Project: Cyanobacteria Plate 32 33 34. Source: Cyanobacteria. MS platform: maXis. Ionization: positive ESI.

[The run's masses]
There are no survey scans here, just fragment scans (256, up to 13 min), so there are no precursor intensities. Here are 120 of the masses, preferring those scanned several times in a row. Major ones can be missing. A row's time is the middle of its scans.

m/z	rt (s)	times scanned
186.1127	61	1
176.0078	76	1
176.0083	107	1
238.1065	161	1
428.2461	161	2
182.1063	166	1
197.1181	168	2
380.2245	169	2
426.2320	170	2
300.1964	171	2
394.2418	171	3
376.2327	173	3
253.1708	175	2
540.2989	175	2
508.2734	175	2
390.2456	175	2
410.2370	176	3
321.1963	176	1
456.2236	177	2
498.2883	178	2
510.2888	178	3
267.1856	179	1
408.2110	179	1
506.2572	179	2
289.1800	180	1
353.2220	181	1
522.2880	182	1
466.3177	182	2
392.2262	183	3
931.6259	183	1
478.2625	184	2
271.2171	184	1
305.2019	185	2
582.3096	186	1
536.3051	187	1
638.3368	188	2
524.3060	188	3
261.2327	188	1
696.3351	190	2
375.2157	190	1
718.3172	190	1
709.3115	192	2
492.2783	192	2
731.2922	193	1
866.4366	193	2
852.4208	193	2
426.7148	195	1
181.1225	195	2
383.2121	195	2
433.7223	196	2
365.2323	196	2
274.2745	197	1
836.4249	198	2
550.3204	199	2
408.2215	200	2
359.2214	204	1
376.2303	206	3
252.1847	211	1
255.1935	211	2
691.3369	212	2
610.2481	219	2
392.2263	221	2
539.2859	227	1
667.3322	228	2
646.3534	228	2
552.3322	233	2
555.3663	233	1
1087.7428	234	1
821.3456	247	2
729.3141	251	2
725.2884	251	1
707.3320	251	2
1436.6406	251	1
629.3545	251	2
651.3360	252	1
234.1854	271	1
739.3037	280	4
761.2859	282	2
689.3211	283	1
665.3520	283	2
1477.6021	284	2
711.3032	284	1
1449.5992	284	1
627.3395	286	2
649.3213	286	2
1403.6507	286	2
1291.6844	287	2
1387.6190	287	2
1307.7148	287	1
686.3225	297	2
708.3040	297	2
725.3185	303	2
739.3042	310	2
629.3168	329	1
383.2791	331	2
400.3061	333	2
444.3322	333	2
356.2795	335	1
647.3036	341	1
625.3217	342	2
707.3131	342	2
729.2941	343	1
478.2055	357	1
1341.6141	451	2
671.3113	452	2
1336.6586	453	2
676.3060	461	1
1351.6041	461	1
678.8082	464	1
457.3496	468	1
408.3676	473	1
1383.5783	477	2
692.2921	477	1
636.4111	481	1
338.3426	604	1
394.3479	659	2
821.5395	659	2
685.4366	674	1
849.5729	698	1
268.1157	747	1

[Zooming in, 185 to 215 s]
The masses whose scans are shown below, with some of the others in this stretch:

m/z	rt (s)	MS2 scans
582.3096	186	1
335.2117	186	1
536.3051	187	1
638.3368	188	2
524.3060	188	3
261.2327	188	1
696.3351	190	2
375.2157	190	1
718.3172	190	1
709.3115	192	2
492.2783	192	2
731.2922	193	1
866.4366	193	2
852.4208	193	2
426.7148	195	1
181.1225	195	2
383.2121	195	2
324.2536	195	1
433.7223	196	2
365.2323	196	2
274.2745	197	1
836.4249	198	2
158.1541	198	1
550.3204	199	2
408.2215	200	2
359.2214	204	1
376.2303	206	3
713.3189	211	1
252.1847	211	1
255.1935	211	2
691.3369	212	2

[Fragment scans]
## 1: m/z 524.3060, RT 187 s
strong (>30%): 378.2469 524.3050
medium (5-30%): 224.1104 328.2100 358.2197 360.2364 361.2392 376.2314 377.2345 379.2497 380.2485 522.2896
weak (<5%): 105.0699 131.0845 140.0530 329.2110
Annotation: Best ion formula, uncertain: C28H46NO6S+. Confidence 0.68.
Peaks:
  105.0699 = C8H9+
  131.0845 = C10H11+
  140.0530 = C7H10NS+
  224.1104 = C12H18NOS+
  358.2197 = C22H32NOS+
  376.2314 = C22H34NO2S+
  378.2469 = C22H36NO2S+
  524.3050 = C28H46NO6S+ precursor

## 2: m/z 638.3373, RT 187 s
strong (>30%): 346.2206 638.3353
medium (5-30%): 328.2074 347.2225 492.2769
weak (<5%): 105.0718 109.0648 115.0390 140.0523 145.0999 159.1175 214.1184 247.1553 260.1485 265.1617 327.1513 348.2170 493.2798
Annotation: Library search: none. Formula: undetermined. Losses from the precursor: C6H10O4 to 492.2769. Small ions: 159.1175 C12H15+, 115.0390 C5H7O3+.

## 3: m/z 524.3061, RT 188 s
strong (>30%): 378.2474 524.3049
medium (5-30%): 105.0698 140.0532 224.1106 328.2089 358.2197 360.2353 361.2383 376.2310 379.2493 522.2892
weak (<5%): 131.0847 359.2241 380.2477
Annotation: Best ion formula, uncertain: C28H46NO6S+. Confidence 0.68.
Peaks:
  105.0698 = C8H9+
  131.0847 = C10H11+
  140.0532 = C7H10NS+
  224.1106 = C12H18NOS+
  328.2089 = C21H30NS+
  358.2197 = C22H32NOS+
  360.2353 = C22H34NOS+
  376.2310 = C22H34NO2S+
  378.2474 = C22H36NO2S+
  380.2477 = C18H38NO5S+
  524.3049 = C28H46NO6S+ precursor

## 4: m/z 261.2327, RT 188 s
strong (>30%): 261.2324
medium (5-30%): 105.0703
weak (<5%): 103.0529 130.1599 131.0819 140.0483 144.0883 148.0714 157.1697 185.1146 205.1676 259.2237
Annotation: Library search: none. Ranked ion formulas (unconfirmed): C17H29N2+ 0.49. Small ions: 157.1697 C9H21N2+, 130.1599 C8H20N+, 105.0703 C8H9+.

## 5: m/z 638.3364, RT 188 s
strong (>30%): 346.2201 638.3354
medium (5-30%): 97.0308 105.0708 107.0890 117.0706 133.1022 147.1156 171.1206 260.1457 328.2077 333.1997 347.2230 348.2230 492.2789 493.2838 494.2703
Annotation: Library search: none. Formula: undetermined. Losses from the precursor: C6H10O4 to 492.2789. Small ions: 117.0706 C9H9+, 105.0708 C8H9+.

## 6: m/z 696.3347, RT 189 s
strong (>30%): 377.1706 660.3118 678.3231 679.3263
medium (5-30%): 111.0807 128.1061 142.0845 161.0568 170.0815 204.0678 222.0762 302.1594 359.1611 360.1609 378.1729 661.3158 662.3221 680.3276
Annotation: Level 4: C40H48F3NO4S | [M+H]+.
Peaks:
  111.0807 = C7H11O+
  128.1061 = C7H14NO+
  142.0845 = C5H11F3N+
  161.0568 = C8H8F3+
  660.3118 = C40H45F3NO2S+ (2 H2O lost)
  678.3231 = C40H47F3NO3S+ (H2O lost)

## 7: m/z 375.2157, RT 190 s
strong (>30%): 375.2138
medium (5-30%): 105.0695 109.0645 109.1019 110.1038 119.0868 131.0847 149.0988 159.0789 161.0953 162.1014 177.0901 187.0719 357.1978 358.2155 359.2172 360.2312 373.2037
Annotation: Best ion formula, uncertain: C20H32NaO5+. This scan alone may not settle the call. Confidence 0.89.
Peaks:
  105.0695 = C8H9+
  109.0645 = C7H9O+
  109.1019 = C8H13+
  131.0847 = C10H11+
  159.0789 = C9H12NaO+
  161.0953 = C11H13O+
  177.0901 = C11H13O2+
  187.0719 = C10H12NaO2+
  375.2138 = C20H32NaO5+ precursor

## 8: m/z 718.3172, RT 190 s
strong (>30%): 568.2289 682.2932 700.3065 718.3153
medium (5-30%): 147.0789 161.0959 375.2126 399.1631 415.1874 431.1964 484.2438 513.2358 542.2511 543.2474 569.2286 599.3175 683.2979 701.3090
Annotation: Comes out with scan 6, and the two masses fit one molecule, C40H48F3NO4S, as [M+H]+ there and [M+Na]+ here. Going by this scan only: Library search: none. Ranked ion formulas (unconfirmed): C39H48N3O8S+ 0.16. Losses from the precursor: H2O to 700.3065, 2 H2O to 682.2932.

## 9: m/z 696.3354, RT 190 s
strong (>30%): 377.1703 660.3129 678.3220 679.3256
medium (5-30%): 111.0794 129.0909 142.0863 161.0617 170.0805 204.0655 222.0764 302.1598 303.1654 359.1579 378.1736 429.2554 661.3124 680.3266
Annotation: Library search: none. Formula: undetermined. Losses from the precursor: H2O to 678.3220, 2 H2O to 660.3129.

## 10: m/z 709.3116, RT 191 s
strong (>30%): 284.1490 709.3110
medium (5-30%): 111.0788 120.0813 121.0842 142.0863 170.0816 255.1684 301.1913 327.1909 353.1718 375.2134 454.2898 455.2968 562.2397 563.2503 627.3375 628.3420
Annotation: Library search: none. Formula: undetermined. Losses from the precursor: C6H10O4 to 563.2503. Small ions: 170.0816 C8H12NO3+, 120.0813 C8H10N+. Possible markers: 120.0813 (phenylalanine immonium).

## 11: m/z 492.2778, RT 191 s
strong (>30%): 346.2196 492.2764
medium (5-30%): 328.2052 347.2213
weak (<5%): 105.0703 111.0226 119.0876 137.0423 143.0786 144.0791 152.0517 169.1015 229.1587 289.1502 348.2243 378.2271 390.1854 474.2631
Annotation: Best ion formula, uncertain: C27H42NO5S+. This scan alone may not settle the call. Confidence 0.79.
Peaks:
  105.0703 = C8H9+
  137.0423 = C8H9S+
  152.0517 = C8H10NS+
  169.1015 = C13H13+
  229.1587 = C16H21O+
  289.1502 = C17H23NOS+•
  328.2052 = C24H26N+
  346.2196 = C21H32NOS+
  492.2764 = C27H42NO5S+ precursor

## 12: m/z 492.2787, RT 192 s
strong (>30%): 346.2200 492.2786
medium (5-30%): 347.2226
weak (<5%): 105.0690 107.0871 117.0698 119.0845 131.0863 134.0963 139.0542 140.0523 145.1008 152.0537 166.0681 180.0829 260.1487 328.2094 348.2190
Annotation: Best ion formula, uncertain: C27H42NO5S+. Confidence 0.81.
Peaks:
  105.0690 = C8H9+
  117.0698 = C9H9+
  119.0845 = C9H11+
  131.0863 = C10H11+
  134.0963 = C9H12N+
  139.0542 = C11H7+
  140.0523 = C7H10NS+
  145.1008 = C11H13+
  152.0537 = C8H10NS+
  166.0681 = C9H12NS+
  180.0829 = C10H14NS+
  260.1487 = C12H22NO5+
  328.2094 = C21H30NS+
  346.2200 = C21H32NOS+
  492.2786 = C27H42NO5S+ precursor

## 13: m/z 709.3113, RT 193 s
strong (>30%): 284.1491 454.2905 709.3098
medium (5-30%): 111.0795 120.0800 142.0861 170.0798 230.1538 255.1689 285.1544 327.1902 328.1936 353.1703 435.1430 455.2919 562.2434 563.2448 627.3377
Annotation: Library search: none. Formula: undetermined. Small ions: 120.0800 C8H10N+. Possible markers: 120.0800 (phenylalanine immonium).

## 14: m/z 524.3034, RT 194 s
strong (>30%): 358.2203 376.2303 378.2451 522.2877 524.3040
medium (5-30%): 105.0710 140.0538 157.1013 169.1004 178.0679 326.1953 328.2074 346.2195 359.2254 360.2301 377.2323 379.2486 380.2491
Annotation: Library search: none. Formula: undetermined. Losses from the precursor: C6H10O4 to 378.2451. Small ions: 157.1013 C12H13+.

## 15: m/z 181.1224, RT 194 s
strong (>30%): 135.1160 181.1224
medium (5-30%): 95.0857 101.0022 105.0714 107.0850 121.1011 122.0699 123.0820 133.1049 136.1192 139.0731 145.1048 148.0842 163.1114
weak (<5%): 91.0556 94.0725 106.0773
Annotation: Tentatively Dihydroactinidiolide, CC1(C)CCCC2(C)OC(=O)C=C12 (C11H16O2, [M+H]+). This scan alone may not settle the call. Confidence 0.69.
Peaks:
  95.0857 = C7H11+ (C4H6O2 lost)
  107.0850 = C8H11+ (C3H6O2 lost)
  121.1011 = C9H13+ (C2H4O2 lost)
  135.1160 = C10H15+ (CH2O2 lost)
  163.1114 = C11H15O+ (H2O lost)
  181.1224 = C11H17O2+ precursor
Chance of each structure for C11H16O2 [M+H]+:
  0.69 Dihydroactinidiolide, CC1(C)CCCC2(C)OC(=O)C=C12
  0.06 3,6,6-trimethyl-4,5,7,7a-tetrahydro-1-benzofuran-2-one, CC1=C2CCC(C)(C)CC2OC1=O
  0.04 3,4-dimethyl-1-oxaspiro[4.5]dec-3-en-2-one, CC1=C(C)C2(CCCCC2)OC1=O
  0.21 something else

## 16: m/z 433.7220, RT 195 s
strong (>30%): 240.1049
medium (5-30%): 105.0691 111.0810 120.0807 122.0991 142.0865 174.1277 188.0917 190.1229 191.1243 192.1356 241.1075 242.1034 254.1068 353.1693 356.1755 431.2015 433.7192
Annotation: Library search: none. Formula: undetermined. Small ions: 174.1277 C12H16N+, 142.0865 C7H12NO2+, 120.0807 C8H10N+, 111.0810 C7H11O+.

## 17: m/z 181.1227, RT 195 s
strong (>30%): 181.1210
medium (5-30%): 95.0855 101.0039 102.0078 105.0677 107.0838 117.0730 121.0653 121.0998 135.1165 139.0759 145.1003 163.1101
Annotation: Composition C11H17O2+; not identified further. This scan alone may not settle the call.

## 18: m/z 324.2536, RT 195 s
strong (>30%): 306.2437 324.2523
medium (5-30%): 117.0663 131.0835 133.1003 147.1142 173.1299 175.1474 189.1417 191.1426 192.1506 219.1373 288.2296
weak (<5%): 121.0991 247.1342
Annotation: Best ion formula, uncertain: C19H34NO3+. This scan alone may not settle the call. Confidence 0.87.
Peaks:
  133.1003 = C10H13+
  175.1474 = C13H19+
  191.1426 = C13H19O+
  192.1506 = C13H20O+•
  306.2437 = C19H32NO2+ (H2O lost)
  324.2523 = C19H34NO3+ precursor
Chance of each structure for C19H33NO3 [M+H]+:
  0.06 CC12CCC(C3(C)CCC(O)CC3O)C(CCN)C1CCC2=O
  0.04 CC12CCC3C(CC(N)C4(O)CC(O)CCC34C)C1CCC2O
  0.90 something else

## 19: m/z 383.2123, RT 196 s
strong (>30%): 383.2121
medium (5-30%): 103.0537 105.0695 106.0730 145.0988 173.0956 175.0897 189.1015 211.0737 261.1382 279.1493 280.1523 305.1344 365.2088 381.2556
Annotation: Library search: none. Formula: undetermined. Small ions: 105.0695 C8H9+, 103.0537 C8H7+.

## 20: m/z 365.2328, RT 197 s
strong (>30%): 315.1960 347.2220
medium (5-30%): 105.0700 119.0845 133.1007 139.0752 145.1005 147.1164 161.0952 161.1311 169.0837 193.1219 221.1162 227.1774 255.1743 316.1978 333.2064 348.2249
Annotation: Best ion formula, uncertain: C21H33O5+. Confidence 0.85.
Peaks:
  105.0700 = C8H9+
  119.0845 = C9H11+
  133.1007 = C10H13+
  139.0752 = C8H11O2+
  145.1005 = C11H13+
  147.1164 = C11H15+
  161.0952 = C11H13O+
  193.1219 = C12H17O2+
  221.1162 = C13H17O3+
  255.1743 = C18H23O+
  315.1960 = C20H27O3+
  333.2064 = C20H29O4+ (CH4O lost)
  347.2220 = C21H31O4+ (H2O lost)

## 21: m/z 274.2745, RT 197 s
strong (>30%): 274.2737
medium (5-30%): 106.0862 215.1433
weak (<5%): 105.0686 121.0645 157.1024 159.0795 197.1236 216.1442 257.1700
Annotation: Best ion formula, uncertain: C16H36NO2+.

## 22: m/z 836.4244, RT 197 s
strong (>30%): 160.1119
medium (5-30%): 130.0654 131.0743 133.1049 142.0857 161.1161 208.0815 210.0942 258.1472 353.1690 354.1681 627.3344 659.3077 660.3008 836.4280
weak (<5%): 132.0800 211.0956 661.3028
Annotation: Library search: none. Formula: undetermined. Small ions: 160.1119 C11H14N+, 130.0654 C9H8N+.

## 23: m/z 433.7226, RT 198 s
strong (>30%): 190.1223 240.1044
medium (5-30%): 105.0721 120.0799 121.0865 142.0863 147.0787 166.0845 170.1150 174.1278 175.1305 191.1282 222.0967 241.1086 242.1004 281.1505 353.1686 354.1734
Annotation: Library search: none. Formula: undetermined. Small ions: 174.1278 C12H16N+, 121.0865 C5H13O3+.

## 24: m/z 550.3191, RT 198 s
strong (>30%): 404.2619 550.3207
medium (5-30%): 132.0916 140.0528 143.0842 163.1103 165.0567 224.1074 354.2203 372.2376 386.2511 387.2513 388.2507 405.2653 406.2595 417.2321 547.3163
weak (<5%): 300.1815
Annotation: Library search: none. Formula: undetermined. Losses from the precursor: C6H10O4 to 404.2619.

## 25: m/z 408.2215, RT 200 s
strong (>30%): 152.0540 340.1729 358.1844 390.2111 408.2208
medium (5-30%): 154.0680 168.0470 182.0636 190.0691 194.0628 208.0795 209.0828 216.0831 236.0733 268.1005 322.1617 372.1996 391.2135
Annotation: Composition C22H34NO4S+; not identified further. Confidence 0.91.
Peaks:
  154.0680 = C8H12NS+
  168.0470 = C8H10NOS+
  182.0636 = C9H12NOS+
  190.0691 = C11H12NS+
  194.0628 = C10H12NOS+
  208.0795 = C11H14NOS+
  216.0831 = C13H14NS+
  236.0733 = C12H14NO2S+
  268.1005 = C13H18NO3S+
  322.1617 = C21H24NS+
  340.1729 = C21H26NOS+
  358.1844 = C21H28NO2S+
  372.1996 = C22H30NO2S+ (2 H2O lost)
  390.2111 = C22H32NO3S+ (H2O lost)
  408.2208 = C22H34NO4S+ precursor

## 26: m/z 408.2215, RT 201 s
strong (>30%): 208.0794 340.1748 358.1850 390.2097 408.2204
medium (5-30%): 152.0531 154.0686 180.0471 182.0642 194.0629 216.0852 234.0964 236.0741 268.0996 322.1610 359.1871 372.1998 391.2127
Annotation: Composition C22H34NO4S+; not identified further. Confidence 0.91.
Peaks:
  152.0531 = C8H10NS+
  154.0686 = C8H12NS+
  180.0471 = C9H10NOS+
  182.0642 = C9H12NOS+
  194.0629 = C10H12NOS+
  208.0794 = C11H14NOS+
  216.0852 = C13H14NS+
  236.0741 = C12H14NO2S+
  268.0996 = C13H18NO3S+
  322.1610 = C21H24NS+
  340.1748 = C21H26NOS+
  358.1850 = C21H28NO2S+
  372.1998 = C22H30NO2S+ (2 H2O lost)
  390.2097 = C22H32NO3S+ (H2O lost)
  408.2204 = C22H34NO4S+ precursor

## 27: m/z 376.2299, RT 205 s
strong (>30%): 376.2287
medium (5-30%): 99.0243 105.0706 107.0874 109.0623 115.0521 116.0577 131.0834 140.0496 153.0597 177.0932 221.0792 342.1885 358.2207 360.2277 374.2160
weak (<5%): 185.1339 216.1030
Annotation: Best ion formula, uncertain: C22H34NO2S+. This scan alone may not settle the call.

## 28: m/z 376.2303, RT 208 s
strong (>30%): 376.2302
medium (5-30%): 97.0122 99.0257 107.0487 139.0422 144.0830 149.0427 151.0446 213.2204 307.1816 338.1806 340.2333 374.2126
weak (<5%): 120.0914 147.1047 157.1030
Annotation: C22H34NO2S+; most likely C22H33NO2S as [M+H]+. No structure assigned. This scan alone may not settle the call. Confidence 0.73.
Peaks:
  99.0257 = C5H7S+
  107.0487 = C7H7O+
  144.0830 = C7H14NS+
  147.1047 = C10H13N+•
  149.0427 = C9H9S+
  151.0446 = C8H9NS+•
  213.2204 = C14H29O+
  376.2302 = C22H34NO2S+ precursor

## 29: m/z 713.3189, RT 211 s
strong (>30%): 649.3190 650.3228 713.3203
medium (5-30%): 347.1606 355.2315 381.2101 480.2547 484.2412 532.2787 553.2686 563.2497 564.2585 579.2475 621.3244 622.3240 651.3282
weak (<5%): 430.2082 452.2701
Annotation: Best ion formula, uncertain: C34H50N4NaO9S+. Confidence 0.71.

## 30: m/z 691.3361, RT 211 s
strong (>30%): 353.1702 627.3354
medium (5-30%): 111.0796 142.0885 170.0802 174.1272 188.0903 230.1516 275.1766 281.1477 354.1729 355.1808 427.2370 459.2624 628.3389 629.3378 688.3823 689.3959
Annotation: Best ion formula, uncertain: C34H51N4O9S+. This ion alone may not settle the call. Confidence 0.70.
Peaks:
  111.0796 = C7H11O+
  170.0802 = C8H12NO3+
  174.1272 = C12H16N+
  275.1766 = C16H23N2O2+
  281.1477 = C14H21N2O4+
  627.3354 = C33H47N4O8+ (CH4OS lost)

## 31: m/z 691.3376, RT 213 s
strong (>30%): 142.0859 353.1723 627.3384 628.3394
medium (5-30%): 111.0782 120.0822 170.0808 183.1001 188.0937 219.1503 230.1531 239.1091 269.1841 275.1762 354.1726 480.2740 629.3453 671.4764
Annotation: Best ion formula, uncertain: C34H51N4O9S+. This ion alone may not settle the call. Confidence 0.69.
Peaks:
  142.0859 = C7H12NO2+
  170.0808 = C8H12NO3+
  188.0937 = C11H12N2O+•
  219.1503 = C13H19N2O+
  230.1531 = C15H20NO+
  239.1091 = C13H19O2S+
  269.1841 = C14H25N2O3+
  275.1762 = C16H23N2O2+
  354.1726 = C18H28NO4S+

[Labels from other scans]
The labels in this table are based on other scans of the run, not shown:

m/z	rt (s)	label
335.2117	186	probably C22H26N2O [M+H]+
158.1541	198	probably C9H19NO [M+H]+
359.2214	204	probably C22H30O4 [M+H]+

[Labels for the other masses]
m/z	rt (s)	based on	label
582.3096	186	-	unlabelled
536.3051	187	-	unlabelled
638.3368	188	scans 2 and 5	unlabelled
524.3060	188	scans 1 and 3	tentatively C28H46NO6S+
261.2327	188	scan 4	unlabelled
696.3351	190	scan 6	probably C40H48F3NO4S [M+H]+
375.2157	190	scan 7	tentatively C20H32NaO5+
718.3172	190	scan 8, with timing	probably [M+Na]+ of the molecule that gives 696.3351 (C40H48F3NO4S)
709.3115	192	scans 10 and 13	unlabelled
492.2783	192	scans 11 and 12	tentatively C27H42NO5S+
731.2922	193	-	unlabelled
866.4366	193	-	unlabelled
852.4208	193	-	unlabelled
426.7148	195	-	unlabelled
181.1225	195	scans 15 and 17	tentatively Dihydroactinidiolide, C11H16O2 [M+H]+
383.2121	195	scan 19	unlabelled
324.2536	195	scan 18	tentatively C19H34NO3+
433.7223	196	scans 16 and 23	unlabelled
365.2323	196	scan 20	tentatively C21H33O5+
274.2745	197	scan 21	tentatively C16H36NO2+
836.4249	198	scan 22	unlabelled
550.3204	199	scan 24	unlabelled
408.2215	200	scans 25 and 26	C22H34NO4S+
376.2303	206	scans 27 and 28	probably C22H33NO2S [M+H]+
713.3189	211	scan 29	tentatively C34H50N4NaO9S+
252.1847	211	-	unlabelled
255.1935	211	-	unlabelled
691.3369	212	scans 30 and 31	tentatively C34H51N4O9S+

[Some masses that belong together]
- At 190 s, 2 masses probably come from one molecule, C40H48F3NO4S: 696.3351 [M+H]+ and 718.3172 [M+Na]+.